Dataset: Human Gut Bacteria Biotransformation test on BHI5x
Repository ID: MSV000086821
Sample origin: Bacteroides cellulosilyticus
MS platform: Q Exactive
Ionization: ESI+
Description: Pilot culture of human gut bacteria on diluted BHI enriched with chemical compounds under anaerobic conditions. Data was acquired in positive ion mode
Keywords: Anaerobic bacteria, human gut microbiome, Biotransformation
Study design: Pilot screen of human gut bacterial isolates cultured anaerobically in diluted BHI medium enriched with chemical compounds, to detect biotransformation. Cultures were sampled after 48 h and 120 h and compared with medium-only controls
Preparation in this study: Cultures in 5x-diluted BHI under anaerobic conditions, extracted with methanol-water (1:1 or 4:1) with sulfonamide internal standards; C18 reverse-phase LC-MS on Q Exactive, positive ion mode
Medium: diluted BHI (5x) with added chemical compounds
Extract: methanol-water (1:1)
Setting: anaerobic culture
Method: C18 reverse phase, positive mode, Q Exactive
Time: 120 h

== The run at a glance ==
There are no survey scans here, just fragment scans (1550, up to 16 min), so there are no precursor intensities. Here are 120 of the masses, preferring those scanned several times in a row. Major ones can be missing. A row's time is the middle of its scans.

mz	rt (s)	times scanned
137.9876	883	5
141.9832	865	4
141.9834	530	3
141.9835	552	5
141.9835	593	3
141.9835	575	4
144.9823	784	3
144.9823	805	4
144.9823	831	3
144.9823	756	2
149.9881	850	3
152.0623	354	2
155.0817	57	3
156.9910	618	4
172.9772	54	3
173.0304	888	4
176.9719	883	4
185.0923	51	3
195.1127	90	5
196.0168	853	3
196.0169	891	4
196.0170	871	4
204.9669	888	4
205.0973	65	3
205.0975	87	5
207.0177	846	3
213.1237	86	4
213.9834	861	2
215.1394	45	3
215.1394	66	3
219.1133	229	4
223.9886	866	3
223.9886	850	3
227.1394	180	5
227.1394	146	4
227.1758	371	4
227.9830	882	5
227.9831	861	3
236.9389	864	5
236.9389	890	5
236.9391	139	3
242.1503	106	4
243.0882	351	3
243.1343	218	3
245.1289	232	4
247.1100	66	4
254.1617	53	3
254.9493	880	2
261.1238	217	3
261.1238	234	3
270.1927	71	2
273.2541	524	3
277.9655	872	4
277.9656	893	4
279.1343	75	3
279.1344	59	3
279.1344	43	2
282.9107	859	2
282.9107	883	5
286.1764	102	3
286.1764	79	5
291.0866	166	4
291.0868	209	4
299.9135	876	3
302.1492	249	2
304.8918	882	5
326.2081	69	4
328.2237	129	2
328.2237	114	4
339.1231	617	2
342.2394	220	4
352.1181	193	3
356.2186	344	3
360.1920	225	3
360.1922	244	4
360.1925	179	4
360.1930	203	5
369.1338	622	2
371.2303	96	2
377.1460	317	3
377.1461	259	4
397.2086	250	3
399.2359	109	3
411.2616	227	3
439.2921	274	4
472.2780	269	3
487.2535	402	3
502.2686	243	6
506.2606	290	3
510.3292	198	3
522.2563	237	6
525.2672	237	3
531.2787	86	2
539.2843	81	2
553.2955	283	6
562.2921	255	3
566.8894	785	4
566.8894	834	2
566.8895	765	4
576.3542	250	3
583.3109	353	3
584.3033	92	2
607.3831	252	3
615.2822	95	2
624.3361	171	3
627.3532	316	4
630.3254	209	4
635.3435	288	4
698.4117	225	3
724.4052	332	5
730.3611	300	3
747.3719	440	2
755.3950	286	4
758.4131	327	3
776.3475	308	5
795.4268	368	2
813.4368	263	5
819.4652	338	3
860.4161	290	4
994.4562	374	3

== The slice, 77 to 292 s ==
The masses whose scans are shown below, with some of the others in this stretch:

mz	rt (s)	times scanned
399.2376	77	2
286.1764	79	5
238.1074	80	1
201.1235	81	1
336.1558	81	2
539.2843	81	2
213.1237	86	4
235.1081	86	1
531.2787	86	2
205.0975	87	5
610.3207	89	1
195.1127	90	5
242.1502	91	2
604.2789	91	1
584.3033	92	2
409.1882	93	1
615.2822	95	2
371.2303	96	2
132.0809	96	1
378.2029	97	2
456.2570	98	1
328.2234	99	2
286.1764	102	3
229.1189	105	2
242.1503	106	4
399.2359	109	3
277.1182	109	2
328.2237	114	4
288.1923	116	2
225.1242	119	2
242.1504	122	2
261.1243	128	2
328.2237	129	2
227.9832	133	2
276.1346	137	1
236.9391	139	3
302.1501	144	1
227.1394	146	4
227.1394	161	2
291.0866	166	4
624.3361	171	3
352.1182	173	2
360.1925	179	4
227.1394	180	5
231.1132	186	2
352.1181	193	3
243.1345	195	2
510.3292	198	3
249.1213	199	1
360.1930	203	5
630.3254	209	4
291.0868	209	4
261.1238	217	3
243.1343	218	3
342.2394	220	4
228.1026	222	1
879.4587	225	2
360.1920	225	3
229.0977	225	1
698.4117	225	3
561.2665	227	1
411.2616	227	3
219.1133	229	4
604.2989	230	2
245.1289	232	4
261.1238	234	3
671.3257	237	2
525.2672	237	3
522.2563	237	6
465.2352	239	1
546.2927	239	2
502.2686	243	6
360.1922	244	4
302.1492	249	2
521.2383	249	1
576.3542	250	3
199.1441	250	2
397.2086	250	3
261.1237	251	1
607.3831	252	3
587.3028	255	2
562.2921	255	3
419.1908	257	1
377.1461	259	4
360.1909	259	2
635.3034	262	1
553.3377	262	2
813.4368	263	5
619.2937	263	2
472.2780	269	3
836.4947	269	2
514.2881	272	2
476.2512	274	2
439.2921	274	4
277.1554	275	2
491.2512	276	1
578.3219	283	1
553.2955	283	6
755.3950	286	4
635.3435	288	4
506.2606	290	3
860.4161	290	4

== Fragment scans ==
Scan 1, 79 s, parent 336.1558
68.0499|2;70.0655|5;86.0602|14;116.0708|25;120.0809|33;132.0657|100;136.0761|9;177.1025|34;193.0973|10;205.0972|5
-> Likely formula C16H21N3O5 ([M+H]+, ion C16H22N3O5+). Confidence 0.98. Class: Carboxylic acids and derivatives.
Candidates for C16H21N3O5 [M+H]+, with the chance of each: NCC(=O)NC(Cc1ccccc1)C(=O)N1CC(O)CC1C(=O)O (in silico): 13% | NC(Cc1ccccc1)C(=O)NCC(=O)N1CC(O)CC1C(=O)O (in silico): 8% | none of these: 79%
Annotated peaks: 70.0655: C4H8N+ | 86.0602: C4H8NO+ | 116.0708: C5H10NO2+ | 120.0809: C8H10N+ | 132.0657: C5H10NO3+ | 136.0761: C8H10NO+ | 177.1025: C10H13N2O+ | 193.0973: C10H13N2O2+ | 205.0972: C11H13N2O2+

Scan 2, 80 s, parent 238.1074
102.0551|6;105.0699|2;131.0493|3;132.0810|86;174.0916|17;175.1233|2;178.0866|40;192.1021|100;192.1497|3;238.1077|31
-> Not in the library, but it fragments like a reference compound (O=C(O)C(Cc1ccccc1)NCC(O)CO) offset by -2.0157 = -H2. That gives C12H15NO4 ([M+H]+). The formula is firmer than the structure.
Annotated peaks: 105.0699: C8H9+ | 131.0493: C9H7O+ | 132.0810: C9H10N+ | 174.0916: C11H12NO+ loss of CH2O2 + H2O | 178.0866: C10H12NO2+ loss of C2H4O2 | 192.1021: C11H14NO2+ loss of CH2O2 | 238.1077: C12H16NO4+ (precursor)

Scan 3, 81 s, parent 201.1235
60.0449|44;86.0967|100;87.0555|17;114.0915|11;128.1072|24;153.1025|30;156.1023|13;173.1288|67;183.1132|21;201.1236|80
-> The ion is C9H17N2O3+. Confidence 1.00. Class: Carboxylic acids and derivatives.
Annotated peaks: 60.0449: C2H6NO+ | 86.0967: C5H12N+ | 87.0555: C3H7N2O+ | 114.0915: C6H12NO+ loss of C3H5NO2 | 128.1072: C7H14NO+ loss of C2H3NO2 | 153.1025: C8H13N2O+ loss of CH4O2 | 156.1023: C8H14NO2+ loss of CH3NO | 173.1288: C8H17N2O2+ loss of CO | 183.1132: C9H15N2O2+ loss of H2O | 201.1236: C9H17N2O3+ (precursor)

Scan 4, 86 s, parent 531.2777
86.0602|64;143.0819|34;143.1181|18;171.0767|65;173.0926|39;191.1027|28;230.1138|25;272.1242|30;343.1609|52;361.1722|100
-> Likely formula C22H38N6O9 ([M+H]+, ion C22H39N6O9+). Confidence 0.97. Class: Carboxylic acids and derivatives.
Annotated peaks: 86.0602: C4H8NO+ | 143.0819: C6H11N2O2+ | 143.1181: C7H15N2O+ | 171.0767: C7H11N2O3+ | 173.0926: C7H13N2O3+ | 191.1027: C7H15N2O4+ | 230.1138: C9H16N3O4+ | 272.1242: C11H18N3O5+ | 343.1609: C14H23N4O6+ | 361.1722: C14H25N4O7+

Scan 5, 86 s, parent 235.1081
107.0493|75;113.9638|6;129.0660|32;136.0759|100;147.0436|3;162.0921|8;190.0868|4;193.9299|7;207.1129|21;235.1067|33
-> The ion is C12H15N2O3+. Confidence 1.00. Class: Carboxylic acids and derivatives.
Annotated peaks: 107.0493: C7H7O+ | 129.0660: C5H9N2O2+ | 136.0759: C8H10NO+ loss of C4H5NO2 | 162.0921: C10H12NO+ loss of C2H3NO2 | 190.0868: C11H12NO2+ loss of CH3NO | 207.1129: C11H15N2O2+ loss of CO | 235.1067: C12H15N2O3+ (precursor)

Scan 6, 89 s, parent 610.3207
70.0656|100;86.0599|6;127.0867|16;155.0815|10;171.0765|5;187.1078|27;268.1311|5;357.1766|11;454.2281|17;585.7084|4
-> Best ion formula, uncertain: C27H44N7O9+. Confidence 0.72. Class: Polypeptides.
Annotated peaks: 70.0656: C4H8N+ | 86.0599: C4H8NO+ | 127.0867: C6H11N2O+ | 155.0815: C7H11N2O2+ | 171.0765: C7H11N2O3+ | 187.1078: C8H15N2O3+ | 268.1311: C13H14N7+ | 357.1766: C15H25N4O6+

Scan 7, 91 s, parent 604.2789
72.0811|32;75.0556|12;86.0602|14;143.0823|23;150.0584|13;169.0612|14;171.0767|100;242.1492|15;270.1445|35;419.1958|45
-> Likely formula C24H41N7O9S ([M+H]+, ion C24H42N7O9S+). Confidence 0.97. Class: Carboxylic acids and derivatives.
Candidates for C24H41N7O9S [M+H]+, with the chance of each: CSCCC(NC(=O)C(NC(=O)CNC(=O)C1CC(O)CN1C(=O)C(CCC(N)=O)NC(=O)CN)C(C)C)C(=O)O (in silico): 21% | none of these: 79%
Annotated peaks: 72.0811: C4H10N+ | 75.0556: C2H7N2O+ | 86.0602: C4H8NO+ | 143.0823: C6H11N2O2+ | 150.0584: C5H12NO2S+ | 169.0612: C7H9N2O3+ | 171.0767: C7H11N2O3+ | 242.1492: C9H18N6O2+• | 270.1445: C12H20N3O4+ | 419.1958: C17H31N4O6S+

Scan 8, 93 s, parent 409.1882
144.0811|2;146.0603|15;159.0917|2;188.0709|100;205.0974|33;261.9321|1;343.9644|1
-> The ion is C22H25N4O4+. Confidence 0.99. Class: Indoles and derivatives.
Annotated peaks: 146.0603: C9H8NO+ | 188.0709: C11H10NO2+ | 205.0974: C11H13N2O2+

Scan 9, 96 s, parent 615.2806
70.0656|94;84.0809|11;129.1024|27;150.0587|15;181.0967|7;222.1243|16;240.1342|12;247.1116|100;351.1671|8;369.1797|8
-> Likely formula C26H42N6O9S ([M+H]+, ion C26H43N6O9S+). Confidence 0.96. Class: Polypeptides.
Candidates for C26H42N6O9S [M+H]+, with the chance of each: CSCCC(NC(=O)C1CCCN1C(=O)C(CCC(=O)O)NC(=O)C(CCCCN)NC(=O)C1CCC(=O)N1)C(=O)O (in silico): 21% | none of these: 79%
Annotated peaks: 70.0656: C4H8N+ | 84.0809: C5H10N+ | 129.1024: C6H13N2O+ | 150.0587: C5H12NO2S+ | 181.0967: C9H13N2O2+ | 222.1243: C11H16N3O2+ | 240.1342: C11H18N3O3+ | 351.1671: C16H23N4O5+ | 369.1797: C13H29N4O6S+

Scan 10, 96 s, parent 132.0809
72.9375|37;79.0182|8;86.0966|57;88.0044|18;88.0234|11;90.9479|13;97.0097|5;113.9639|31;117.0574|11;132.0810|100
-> Best ion formula, uncertain: C9H10N+. Much of the strong signal is not assigned to this ion.

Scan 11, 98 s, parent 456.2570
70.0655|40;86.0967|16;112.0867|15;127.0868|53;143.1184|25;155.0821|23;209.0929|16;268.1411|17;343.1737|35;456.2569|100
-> Low-mass fragments fit 155.0821 C7H11N2O2+, 143.1184 C7H15N2O+, 127.0868 C6H11N2O+, 112.0867 C5H10N3+, 86.0967 C5H12N+, 70.0655 C4H8N+. Commonly read as 86.0967 (leucine or isoleucine immonium), 70.0655 (proline immonium), though other structures fit.

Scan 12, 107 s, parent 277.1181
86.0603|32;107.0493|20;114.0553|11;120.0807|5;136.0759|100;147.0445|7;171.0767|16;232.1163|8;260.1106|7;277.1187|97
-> The ion is C14H17N2O4+. Confidence 0.99. Class: Carboxylic acids and derivatives.
Annotated peaks: 86.0603: C4H8NO+ | 107.0493: C7H7O+ | 114.0553: C5H8NO2+ | 120.0807: C8H10N+ | 136.0759: C8H10NO+ | 147.0445: C9H7O2+ | 171.0767: C7H11N2O3+ | 277.1187: C14H17N2O4+ (precursor)

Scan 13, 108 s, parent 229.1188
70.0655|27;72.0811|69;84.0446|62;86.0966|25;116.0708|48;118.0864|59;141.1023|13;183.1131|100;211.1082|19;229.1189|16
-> The ion is C10H17N2O4+. Confidence 1.00. Class: Carboxylic acids and derivatives.
Candidates for C10H16N2O4 [M+H]+, with the chance of each: Pyroglutamylvaline, CC(C)C(NC(=O)C1CCC(=O)N1)C(=O)O: 29% | 3-(3,6-dioxo-5-propan-2-ylpiperazin-2-yl)propanoic acid, CC(C)C1NC(=O)C(CCC(=O)O)NC1=O: 7% | none of these: 64%
Annotated peaks: 70.0655: C4H8N+ | 72.0811: C4H10N+ | 84.0446: C4H6NO+ | 86.0966: C5H12N+ | 116.0708: C5H10NO2+ | 118.0864: C5H12NO2+ | 141.1023: C7H13N2O+ loss of C3H4O3 | 183.1131: C9H15N2O2+ loss of CH2O2 | 211.1082: C10H15N2O3+ loss of H2O | 229.1189: C10H17N2O4+ (precursor)

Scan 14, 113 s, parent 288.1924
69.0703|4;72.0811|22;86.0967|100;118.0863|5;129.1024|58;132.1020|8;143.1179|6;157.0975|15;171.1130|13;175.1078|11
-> Likely formula C13H25N3O4 ([M+H]+, ion C13H26N3O4+). Confidence 0.95. Class: Carboxylic acids and derivatives.
Candidates for C13H25N3O4 [M+H]+, with the chance of each: Gly-Val-Leu, CC(C)CC(NC(=O)C(NC(=O)CN)C(C)C)C(=O)O: 32% | Gly-Val-Ile, CCC(C)C(NC(=O)C(NC(=O)CN)C(C)C)C(=O)O: 7% | none of these: 61%
Annotated peaks: 69.0703: C5H9+ | 72.0811: C4H10N+ | 86.0967: C5H12N+ | 118.0863: C5H12NO2+ | 129.1024: C6H13N2O+ | 132.1020: C6H14NO2+ | 143.1179: C7H15N2O+ | 157.0975: C7H13N2O2+ | 171.1130: C8H15N2O2+ | 175.1078: C7H15N2O3+

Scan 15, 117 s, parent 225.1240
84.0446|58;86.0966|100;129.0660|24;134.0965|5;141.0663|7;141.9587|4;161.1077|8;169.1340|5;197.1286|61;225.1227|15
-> The ion is C11H17N2O3+. Confidence 1.00. Class: Carboxylic acids and derivatives.
Candidates, with the chance of each: Pyroglutamylleucine, CC(C)CC(NC(=O)C1CCC(=O)N1)C(=O)O as [M+H-H2O]+: 14% | CC(C)CC1NC(=O)C(CCC(=O)O)NC1=O as [M+H-H2O]+: 13% | CC(C)CC1NC(=O)C2CC(=O)CN2C1=O as [M+H]+ (in silico): 3% | none of these: 70%
Annotated peaks: 84.0446: C4H6NO+ | 86.0966: C5H12N+ | 129.0660: C5H9N2O2+ loss of C6H8O | 134.0965: C9H12N+ loss of C2H5NO3 | 141.0663: C6H9N2O2+ loss of C5H8O | 161.1077: C10H13N2+ loss of CH2O2 + H2O | 169.1340: C9H17N2O+ loss of C2O2 | 197.1286: C10H17N2O2+ loss of CO | 225.1227: C11H17N2O3+ (precursor)

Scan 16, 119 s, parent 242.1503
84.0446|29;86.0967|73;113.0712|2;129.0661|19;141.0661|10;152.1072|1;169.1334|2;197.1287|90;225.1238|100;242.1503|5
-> Tentatively CC(C)CC1NC(=O)C(CCC(N)=O)NC1=O or a related isomer (C11H19N3O3, [M+H]+). Confidence 0.64. Class: Carboxylic acids and derivatives.
Annotated peaks: 84.0446: C4H6NO+ | 86.0967: C5H12N+ | 129.0661: C5H9N2O2+ | 141.0661: C6H9N2O2+ | 197.1287: C10H17N2O2+ loss of CH3NO | 225.1238: C11H17N2O3+ loss of NH3 | 242.1503: C11H20N3O3+ (precursor)

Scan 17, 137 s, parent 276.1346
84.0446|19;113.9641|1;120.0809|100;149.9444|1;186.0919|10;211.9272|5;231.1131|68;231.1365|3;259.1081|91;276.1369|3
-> The ion is C14H18N3O3+. Confidence 1.00. Class: Carboxylic acids and derivatives.
Annotated peaks: 84.0446: C4H6NO+ | 120.0809: C8H10N+ | 186.0919: C12H12NO+ loss of C2H6N2O2 | 231.1131: C13H15N2O2+ loss of CH3NO | 259.1081: C14H15N2O3+ loss of NH3 | 276.1369: C14H18N3O3+ (precursor)

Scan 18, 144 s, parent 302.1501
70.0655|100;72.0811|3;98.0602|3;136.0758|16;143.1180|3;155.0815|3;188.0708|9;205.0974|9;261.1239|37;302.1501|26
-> The ion is C16H20N3O3+. Confidence 0.99. Class: Carboxylic acids and derivatives.
Annotated peaks: 70.0655: C4H8N+ | 136.0758: C8H10NO+ | 188.0708: C11H10NO2+ | 205.0974: C11H13N2O2+ loss of C5H7NO | 261.1239: C14H17N2O3+ loss of C2H3N | 302.1501: C16H20N3O3+ (precursor)

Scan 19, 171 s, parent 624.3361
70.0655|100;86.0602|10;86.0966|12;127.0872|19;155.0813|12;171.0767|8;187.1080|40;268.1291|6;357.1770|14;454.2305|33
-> Best ion formula, uncertain: C28H46N7O9+. The call may need more than this one scan. Confidence 0.72.
Annotated peaks: 70.0655: C4H8N+ | 86.0602: C4H8NO+ | 86.0966: C5H12N+ | 127.0872: C6H11N2O+ | 155.0813: C7H11N2O2+ | 171.0767: C7H11N2O3+ | 187.1080: C8H15N2O3+ | 268.1291: C12H18N3O4+ | 357.1770: C15H25N4O6+ | 454.2305: C20H32N5O7+

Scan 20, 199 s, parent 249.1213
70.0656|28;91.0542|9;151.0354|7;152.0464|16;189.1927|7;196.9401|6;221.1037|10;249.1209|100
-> Likely formula C11H18N2O3 ([M+Na]+, ion C11H18N2NaO3+). Confidence 0.93. Class: Carboxylic acids and derivatives. Another ion of the same compound would help confirm this.
Annotated peaks: 70.0656: C4H8N+ | 91.0542: C7H7+ | 249.1209: C11H18N2NaO3+ (precursor)

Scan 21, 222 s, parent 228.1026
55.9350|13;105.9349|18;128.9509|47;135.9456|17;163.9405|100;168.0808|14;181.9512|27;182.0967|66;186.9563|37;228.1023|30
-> Best ion formula, uncertain: C14H14NO2+. Another ion of the same compound would help confirm this. Much of the strong signal is not assigned to this ion.

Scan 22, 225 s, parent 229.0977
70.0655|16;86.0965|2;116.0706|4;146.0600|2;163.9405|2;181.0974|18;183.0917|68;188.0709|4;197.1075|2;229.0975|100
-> Best ion formula, uncertain: C13H13N2O2+. Confidence 0.76.
Candidates for C13H12N2O2 [M+H]+, with the chance of each: CC1=NC(C(=O)O)Cc2c1[nH]c1ccccc21: 32% | none of these: 68%
Annotated peaks: 70.0655: C4H8N+ | 183.0917: C12H11N2+ loss of CH2O2 | 188.0709: C11H10NO2+ loss of C2H3N | 229.0975: C13H13N2O2+ (precursor)

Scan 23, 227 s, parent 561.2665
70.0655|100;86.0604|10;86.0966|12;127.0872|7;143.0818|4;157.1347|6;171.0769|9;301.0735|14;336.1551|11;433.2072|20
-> Likely formula C26H36N6O8 ([M+H]+, ion C26H37N6O8+). Confidence 0.76. Class: Polypeptides.
Annotated peaks: 70.0655: C4H8N+ | 86.0604: C4H8NO+ | 86.0966: C5H12N+ | 127.0872: C6H11N2O+ | 143.0818: C6H11N2O2+ | 157.1347: C8H17N2O+ | 171.0769: C7H11N2O3+ | 301.0735: C19H11NO3+• | 336.1551: C16H22N3O5+

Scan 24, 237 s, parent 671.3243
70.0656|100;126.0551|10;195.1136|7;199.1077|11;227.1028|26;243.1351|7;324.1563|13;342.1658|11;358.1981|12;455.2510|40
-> Likely formula C29H46N6O12 ([M+H]+, ion C29H47N6O12+). Confidence 0.93. Class: Polypeptides.
Annotated peaks: 70.0656: C4H8N+ | 126.0551: C6H8NO2+ | 195.1136: C10H15N2O2+ | 199.1077: C9H15N2O3+ | 227.1028: C10H15N2O4+ | 324.1563: C15H22N3O5+ | 342.1658: C15H24N3O6+ | 358.1981: C16H28N3O6+ | 455.2510: C21H35N4O7+

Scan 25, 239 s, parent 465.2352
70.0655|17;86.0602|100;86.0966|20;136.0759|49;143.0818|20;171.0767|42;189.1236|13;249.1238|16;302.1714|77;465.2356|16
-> Likely formula C22H32N4O7 ([M+H]+, ion C22H33N4O7+). Confidence 0.99. Class: Carboxylic acids and derivatives.
Annotated peaks: 70.0655: C4H8N+ | 86.0602: C4H8NO+ | 86.0966: C5H12N+ | 136.0759: C8H10NO+ | 143.0818: C6H11N2O2+ | 171.0767: C7H11N2O3+ | 189.1236: C8H17N2O3+ | 249.1238: C13H17N2O3+ | 302.1714: C13H24N3O5+ | 465.2356: C22H33N4O7+ (precursor)

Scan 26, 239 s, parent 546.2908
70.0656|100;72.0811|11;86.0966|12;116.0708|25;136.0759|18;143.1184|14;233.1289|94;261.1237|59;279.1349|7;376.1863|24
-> Low-mass fragments fit 143.1184 C7H15N2O+, 136.0759 C8H10NO+, 116.0708 C5H10NO2+, 86.0966 C5H12N+, 72.0811 C4H10N+, 70.0656 C4H8N+. Commonly read as 136.0759 (tyrosine immonium), 70.0656 (proline immonium), though other structures fit.

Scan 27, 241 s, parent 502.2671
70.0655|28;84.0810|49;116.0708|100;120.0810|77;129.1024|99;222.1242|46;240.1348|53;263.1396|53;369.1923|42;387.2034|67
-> Likely formula C25H35N5O6 ([M+H]+, ion C25H36N5O6+). Confidence 0.95.
Candidates for C25H35N5O6 [M+H]+, with the chance of each: NCCCCC(NC(=O)C1CCC(=O)N1)C(=O)NC(Cc1ccccc1)C(=O)N1CCCC1C(=O)O (in silico): 20% | none of these: 80%
Annotated peaks: 70.0655: C4H8N+ | 84.0810: C5H10N+ | 116.0708: C5H10NO2+ | 120.0810: C8H10N+ | 129.1024: C6H13N2O+ | 222.1242: C11H16N3O2+ | 240.1348: C11H18N3O3+ | 263.1396: C14H19N2O3+ | 369.1923: C20H25N4O3+ | 387.2034: C20H27N4O4+

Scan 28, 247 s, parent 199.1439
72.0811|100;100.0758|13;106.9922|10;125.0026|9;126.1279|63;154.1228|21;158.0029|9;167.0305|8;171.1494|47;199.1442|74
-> The ion is C10H19N2O2+. Confidence 1.00. Class: Carboxylic acids and derivatives.
Annotated peaks: 72.0811: C4H10N+ | 100.0758: C5H10NO+ loss of C5H9NO | 126.1279: C8H16N+ loss of C2H3NO2 | 154.1228: C9H16NO+ loss of CH3NO | 171.1494: C9H19N2O+ loss of CO | 199.1442: C10H19N2O2+ (precursor)

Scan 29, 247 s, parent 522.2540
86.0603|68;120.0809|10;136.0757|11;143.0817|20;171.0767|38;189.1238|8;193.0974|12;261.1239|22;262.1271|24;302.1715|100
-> Low-mass fragments fit 171.0767 C7H11N2O3+, 143.0817 C6H11N2O2+, 136.0757 C8H10NO+, 120.0809 C8H10N+, 86.0603 C4H8NO+.

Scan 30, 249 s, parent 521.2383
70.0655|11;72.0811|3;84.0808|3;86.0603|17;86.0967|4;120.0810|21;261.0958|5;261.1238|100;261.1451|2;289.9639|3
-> The ion is C28H33N4O6+. Confidence 1.00. Class: Carboxylic acids and derivatives.
Annotated peaks: 70.0655: C4H8N+ | 86.0603: C4H8NO+ | 120.0810: C8H10N+ | 261.1238: C14H17N2O3+

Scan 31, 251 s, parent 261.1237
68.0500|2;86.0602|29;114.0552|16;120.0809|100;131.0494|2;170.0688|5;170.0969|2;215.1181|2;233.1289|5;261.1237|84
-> Formula C14H16N2O3, ion [M+H]+. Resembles cyclo(Phe-4-Hyp) (O=C1NC(Cc2ccccc2)C(=O)N2CC(O)CC12) but not peak for peak; possibly an isomer. The spectrum does not separate it from cyclo(-L-Phe-D-6-Hyp) (O=C1C(Cc2ccccc2)NC(=O)C2(O)CCCN12). Compound class: Organic acids and derivatives / Carboxylic acids and derivatives.
Annotated peaks: 114.0552: C5H8NO2+ | 120.0809: C8H10N+ | 131.0494: C9H7O+ | 215.1181: C13H15N2O+ loss of CH2O2 | 233.1289: C13H17N2O2+ loss of CO | 261.1237: C14H17N2O3+ (precursor)

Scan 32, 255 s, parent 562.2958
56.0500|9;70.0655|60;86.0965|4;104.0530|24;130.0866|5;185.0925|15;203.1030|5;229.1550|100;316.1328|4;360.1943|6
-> Low-mass fragments fit 70.0655 C4H8N+, 56.0500 C3H6N+. Commonly read as 70.0655 (proline immonium), though other structures fit. Ranked ion formulas (unconfirmed): C29H44N3O6S+, score 0.36.

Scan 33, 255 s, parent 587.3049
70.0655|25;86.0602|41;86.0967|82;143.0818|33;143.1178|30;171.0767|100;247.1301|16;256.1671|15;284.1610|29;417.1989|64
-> Likely formula C25H42N6O10 ([M+H]+, ion C25H43N6O10+). Confidence 0.95. Class: Carboxylic acids and derivatives.
Candidates for C25H42N6O10 [M+H]+, with the chance of each: CCC(C)C(NC(=O)CNC(=O)C1CC(O)CN1C(=O)C(NC(=O)CN)C(C)CC)C(=O)NC(CC(=O)O)C(=O)O (in silico): 10% | none of these: 90%
Annotated peaks: 70.0655: C4H8N+ | 86.0602: C4H8NO+ | 86.0967: C5H12N+ | 143.0818: C6H11N2O2+ | 143.1178: C7H15N2O+ | 171.0767: C7H11N2O3+ | 284.1610: C13H22N3O4+ | 417.1989: C17H29N4O8+

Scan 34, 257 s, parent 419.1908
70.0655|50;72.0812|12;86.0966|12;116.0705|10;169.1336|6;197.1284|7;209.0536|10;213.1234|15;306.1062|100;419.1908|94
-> Likely formula C18H28N4O6 ([M+Na]+, ion C18H28N4NaO6+). Confidence 0.94.
Annotated peaks: 70.0655: C4H8N+ | 72.0812: C4H10N+ | 86.0966: C5H12N+ | 116.0705: C5H10NO2+ | 169.1336: C9H17N2O+ | 197.1284: C10H17N2O2+ | 209.0536: C7H10N2NaO4+ | 213.1234: C10H17N2O3+ | 306.1062: C12H17N3NaO5+ | 419.1908: C18H28N4NaO6+ (precursor)

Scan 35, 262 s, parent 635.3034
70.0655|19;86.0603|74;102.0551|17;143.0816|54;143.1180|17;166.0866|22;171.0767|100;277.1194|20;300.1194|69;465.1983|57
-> Likely formula C29H42N6O10 ([M+H]+, ion C29H43N6O10+). Confidence 0.99. Class: Carboxylic acids and derivatives.
Candidates for C29H42N6O10 [M+H]+, with the chance of each: CCC(C)C(NC(=O)CN)C(=O)N1CC(O)CC1C(=O)NCC(=O)NC(CCC(=O)O)C(=O)NC(Cc1ccccc1)C(=O)O (in silico): 13% | CC(C)CC(NC(=O)CN)C(=O)N1CC(O)CC1C(=O)NCC(=O)NC(CCC(=O)O)C(=O)NC(Cc1ccccc1)C(=O)O (in silico): 6% | none of these: 81%
Annotated peaks: 70.0655: C4H8N+ | 86.0603: C4H8NO+ | 102.0551: C4H8NO2+ | 143.0816: C6H11N2O2+ | 143.1180: C7H15N2O+ | 166.0866: C9H12NO2+ | 171.0767: C7H11N2O3+ | 300.1194: C12H18N3O6+ | 465.1983: C21H29N4O8+

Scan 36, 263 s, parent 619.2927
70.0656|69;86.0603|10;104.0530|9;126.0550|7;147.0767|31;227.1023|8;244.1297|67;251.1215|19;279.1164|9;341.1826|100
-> Likely formula C29H42N6O7S ([M+H]+, ion C29H43N6O7S+). Confidence 0.98. Class: Polypeptides.
Candidates for C29H42N6O7S [M+H]+, with the chance of each: CSCCC(N)C(=O)NC(Cc1ccccc1)C(=O)N1CCCC1C(=O)N1CCCC1C(=O)NC(CCC(N)=O)C(=O)O (in silico): 23% | none of these: 77%
Annotated peaks: 70.0656: C4H8N+ | 86.0603: C4H8NO+ | 104.0530: C4H10NS+ | 126.0550: C6H8NO2+ | 147.0767: C5H11N2O3+ | 227.1023: C10H15N2O4+ | 244.1297: C10H18N3O4+ | 251.1215: C13H19N2OS+ | 341.1826: C15H25N4O5+

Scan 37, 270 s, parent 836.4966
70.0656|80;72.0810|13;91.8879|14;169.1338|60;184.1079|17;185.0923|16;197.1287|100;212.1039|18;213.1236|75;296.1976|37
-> Low-mass fragments fit 169.1338 C9H17N2O+, 72.0810 C4H10N+, 70.0656 C4H8N+. Commonly read as 70.0656 (proline immonium), though other structures fit.

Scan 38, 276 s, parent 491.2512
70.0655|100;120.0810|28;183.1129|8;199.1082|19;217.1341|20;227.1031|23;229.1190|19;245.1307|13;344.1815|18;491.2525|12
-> Likely formula C24H34N4O7 ([M+H]+, ion C24H35N4O7+). Confidence 0.99. Class: Polypeptides.
Candidates for C24H34N4O7 [M+H]+, with the chance of each: CC(C)C(NC(=O)C(CCC(=O)O)NC(=O)C1CCCN1C(=O)C(N)Cc1ccccc1)C(=O)O (in silico): 23% | none of these: 77%
Annotated peaks: 70.0655: C4H8N+ | 120.0810: C8H10N+ | 183.1129: C9H15N2O2+ | 199.1082: C9H15N2O3+ | 217.1341: C13H17N2O+ | 227.1031: C10H15N2O4+ | 229.1190: C10H17N2O4+ | 344.1815: C15H26N3O6+ | 491.2525: C24H35N4O7+ (precursor)

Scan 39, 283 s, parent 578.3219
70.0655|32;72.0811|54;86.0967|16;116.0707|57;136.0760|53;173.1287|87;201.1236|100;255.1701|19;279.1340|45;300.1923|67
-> Likely formula C28H43N5O8 ([M+H]+, ion C28H44N5O8+). Confidence 0.92. Class: Carboxylic acids and derivatives.
Candidates for C28H43N5O8 [M+H]+, with the chance of each: CC(C)CC(NC(=O)C(N)CO)C(=O)NC(C(=O)NC(Cc1ccc(O)cc1)C(=O)N1CCCC1C(=O)O)C(C)C (in silico): 10% | none of these: 90%
Annotated peaks: 70.0655: C4H8N+ | 72.0811: C4H10N+ | 86.0967: C5H12N+ | 116.0707: C5H10NO2+ | 136.0760: C8H10NO+ | 173.1287: C8H17N2O2+ | 201.1236: C9H17N2O3+ | 255.1701: C13H23N2O3+ | 279.1340: C14H19N2O4+ | 300.1923: C14H26N3O4+

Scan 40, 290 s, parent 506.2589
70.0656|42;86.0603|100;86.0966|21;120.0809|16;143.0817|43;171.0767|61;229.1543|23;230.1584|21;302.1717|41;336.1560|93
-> Formula C25H33F2N5O4 ([M+H]+), rings plus double bonds: 11. No structure assigned.
Annotated peaks: 70.0656: C4H8N+ | 86.0603: C4H8NO+ | 86.0966: C5H12N+ | 120.0809: C8H10N+ | 143.0817: C6H11N2O2+ | 171.0767: C7H11N2O3+ | 229.1543: C11H21N2O3+ | 302.1717: C19H22F2N+ | 336.1560: C22H20F2N+

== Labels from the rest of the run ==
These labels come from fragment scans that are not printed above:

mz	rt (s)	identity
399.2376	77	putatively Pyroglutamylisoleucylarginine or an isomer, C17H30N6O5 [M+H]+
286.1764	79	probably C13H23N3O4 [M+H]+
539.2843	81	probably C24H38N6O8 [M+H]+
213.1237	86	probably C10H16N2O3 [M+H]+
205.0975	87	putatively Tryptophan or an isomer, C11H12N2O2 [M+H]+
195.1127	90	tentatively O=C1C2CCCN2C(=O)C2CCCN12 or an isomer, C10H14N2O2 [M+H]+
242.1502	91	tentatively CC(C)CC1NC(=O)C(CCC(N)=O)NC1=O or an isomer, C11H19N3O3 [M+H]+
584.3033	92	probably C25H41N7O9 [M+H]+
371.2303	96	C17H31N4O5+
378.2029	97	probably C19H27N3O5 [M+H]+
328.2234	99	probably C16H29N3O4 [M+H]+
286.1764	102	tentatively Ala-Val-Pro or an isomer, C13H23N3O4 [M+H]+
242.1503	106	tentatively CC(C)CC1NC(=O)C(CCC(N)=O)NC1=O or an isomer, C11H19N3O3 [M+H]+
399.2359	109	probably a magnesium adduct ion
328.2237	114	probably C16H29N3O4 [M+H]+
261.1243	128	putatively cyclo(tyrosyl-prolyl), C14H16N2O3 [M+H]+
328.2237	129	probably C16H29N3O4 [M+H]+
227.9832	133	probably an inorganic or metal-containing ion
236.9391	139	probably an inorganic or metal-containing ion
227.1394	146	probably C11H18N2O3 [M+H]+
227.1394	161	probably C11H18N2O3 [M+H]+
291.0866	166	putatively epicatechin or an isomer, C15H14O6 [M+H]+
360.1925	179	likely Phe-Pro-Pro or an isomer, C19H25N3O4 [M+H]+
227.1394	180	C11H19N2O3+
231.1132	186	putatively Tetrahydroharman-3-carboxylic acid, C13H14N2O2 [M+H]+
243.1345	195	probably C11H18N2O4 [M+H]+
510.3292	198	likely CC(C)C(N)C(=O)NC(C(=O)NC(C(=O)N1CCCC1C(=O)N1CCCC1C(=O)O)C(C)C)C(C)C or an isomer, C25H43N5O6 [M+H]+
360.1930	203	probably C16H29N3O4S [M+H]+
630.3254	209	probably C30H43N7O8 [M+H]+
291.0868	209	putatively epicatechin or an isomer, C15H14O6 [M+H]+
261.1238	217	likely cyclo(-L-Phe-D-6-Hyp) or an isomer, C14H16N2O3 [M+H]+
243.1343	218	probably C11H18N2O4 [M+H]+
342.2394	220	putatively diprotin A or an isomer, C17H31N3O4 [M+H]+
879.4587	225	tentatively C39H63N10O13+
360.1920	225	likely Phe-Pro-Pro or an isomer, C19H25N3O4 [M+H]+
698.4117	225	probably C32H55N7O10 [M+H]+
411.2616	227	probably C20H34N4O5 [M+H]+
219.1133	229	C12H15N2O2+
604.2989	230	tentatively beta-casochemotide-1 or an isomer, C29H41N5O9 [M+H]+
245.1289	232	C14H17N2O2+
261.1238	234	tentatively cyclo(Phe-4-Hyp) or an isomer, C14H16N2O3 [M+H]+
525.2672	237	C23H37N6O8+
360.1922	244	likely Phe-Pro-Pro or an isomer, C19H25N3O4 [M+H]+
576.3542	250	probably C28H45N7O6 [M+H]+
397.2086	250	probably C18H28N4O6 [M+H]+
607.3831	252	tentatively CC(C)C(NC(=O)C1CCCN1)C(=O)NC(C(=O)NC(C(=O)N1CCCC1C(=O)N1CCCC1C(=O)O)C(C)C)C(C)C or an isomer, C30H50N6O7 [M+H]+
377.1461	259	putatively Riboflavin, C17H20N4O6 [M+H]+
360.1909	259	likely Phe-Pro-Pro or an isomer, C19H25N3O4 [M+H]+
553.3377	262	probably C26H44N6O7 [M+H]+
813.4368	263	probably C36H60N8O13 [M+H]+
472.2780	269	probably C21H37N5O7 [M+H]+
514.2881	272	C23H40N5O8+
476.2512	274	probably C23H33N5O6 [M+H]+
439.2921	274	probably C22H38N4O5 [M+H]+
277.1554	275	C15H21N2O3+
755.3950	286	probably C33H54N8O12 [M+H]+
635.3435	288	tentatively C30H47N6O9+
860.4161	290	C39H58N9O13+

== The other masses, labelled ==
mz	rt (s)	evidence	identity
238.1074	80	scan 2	probably C12H15NO4 [M+H]+
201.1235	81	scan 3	C9H17N2O3+
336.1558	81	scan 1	probably C16H21N3O5 [M+H]+
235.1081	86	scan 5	C12H15N2O3+
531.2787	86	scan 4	probably C22H38N6O9 [M+H]+
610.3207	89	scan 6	tentatively C27H44N7O9+
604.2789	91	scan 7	probably C24H41N7O9S [M+H]+
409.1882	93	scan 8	C22H25N4O4+
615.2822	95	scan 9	probably C26H42N6O9S [M+H]+
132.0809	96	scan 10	tentatively C9H10N+ (the spectrum may be mixed)
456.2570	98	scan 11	not assigned
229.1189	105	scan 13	C10H17N2O4+
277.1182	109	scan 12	C14H17N2O4+
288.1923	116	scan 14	probably C13H25N3O4 [M+H]+
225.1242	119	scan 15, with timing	probably [M+H-NH3]+ of the molecule that gives 242.1504 (tentatively CC(C)CC1NC(=O)C(CCC(N)=O)NC1=O or an isomer)
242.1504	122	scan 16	tentatively CC(C)CC1NC(=O)C(CCC(N)=O)NC1=O or an isomer, C11H19N3O3 [M+H]+
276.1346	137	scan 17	C14H18N3O3+
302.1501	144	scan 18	C16H20N3O3+
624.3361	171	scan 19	tentatively C28H46N7O9+
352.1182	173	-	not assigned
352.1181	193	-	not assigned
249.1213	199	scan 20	probably C11H18N2O3 [M+Na]+
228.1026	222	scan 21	tentatively C14H14NO2+ (the spectrum may be mixed)
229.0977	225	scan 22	tentatively C13H13N2O2+
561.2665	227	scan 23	probably C26H36N6O8 [M+H]+
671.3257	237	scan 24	probably C29H46N6O12 [M+H]+
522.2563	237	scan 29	not assigned
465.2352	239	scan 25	probably C22H32N4O7 [M+H]+
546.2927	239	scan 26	not assigned
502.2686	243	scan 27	probably C25H35N5O6 [M+H]+
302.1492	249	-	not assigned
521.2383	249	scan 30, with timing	probably [2M+H]+ of the molecule that gives 261.1237 (tentatively cyclo(Phe-4-Hyp) or an isomer)
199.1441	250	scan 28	C10H19N2O2+
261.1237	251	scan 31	tentatively cyclo(Phe-4-Hyp) or an isomer, C14H16N2O3 [M+H]+
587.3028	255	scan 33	probably C25H42N6O10 [M+H]+
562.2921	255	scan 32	not assigned
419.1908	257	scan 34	probably C18H28N4O6 [M+Na]+
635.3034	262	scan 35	probably C29H42N6O10 [M+H]+
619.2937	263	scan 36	probably C29H42N6O7S [M+H]+
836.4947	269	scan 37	not assigned
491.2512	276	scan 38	probably C24H34N4O7 [M+H]+
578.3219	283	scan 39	probably C28H43N5O8 [M+H]+
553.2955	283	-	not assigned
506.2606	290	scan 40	probably C25H33F2N5O4 [M+H]+

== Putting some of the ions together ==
- At 122 s, 2 masses probably come from one molecule, tentatively CC(C)CC1NC(=O)C(CCC(N)=O)NC1=O or an isomer (C11H19N3O3): 242.1504 [M+H]+ and 225.1242 [M+H-NH3]+.
- At 251 s, 2 masses probably come from one molecule, tentatively cyclo(Phe-4-Hyp) or an isomer (C14H16N2O3): 261.1237 [M+H]+ and 521.2383 [2M+H]+.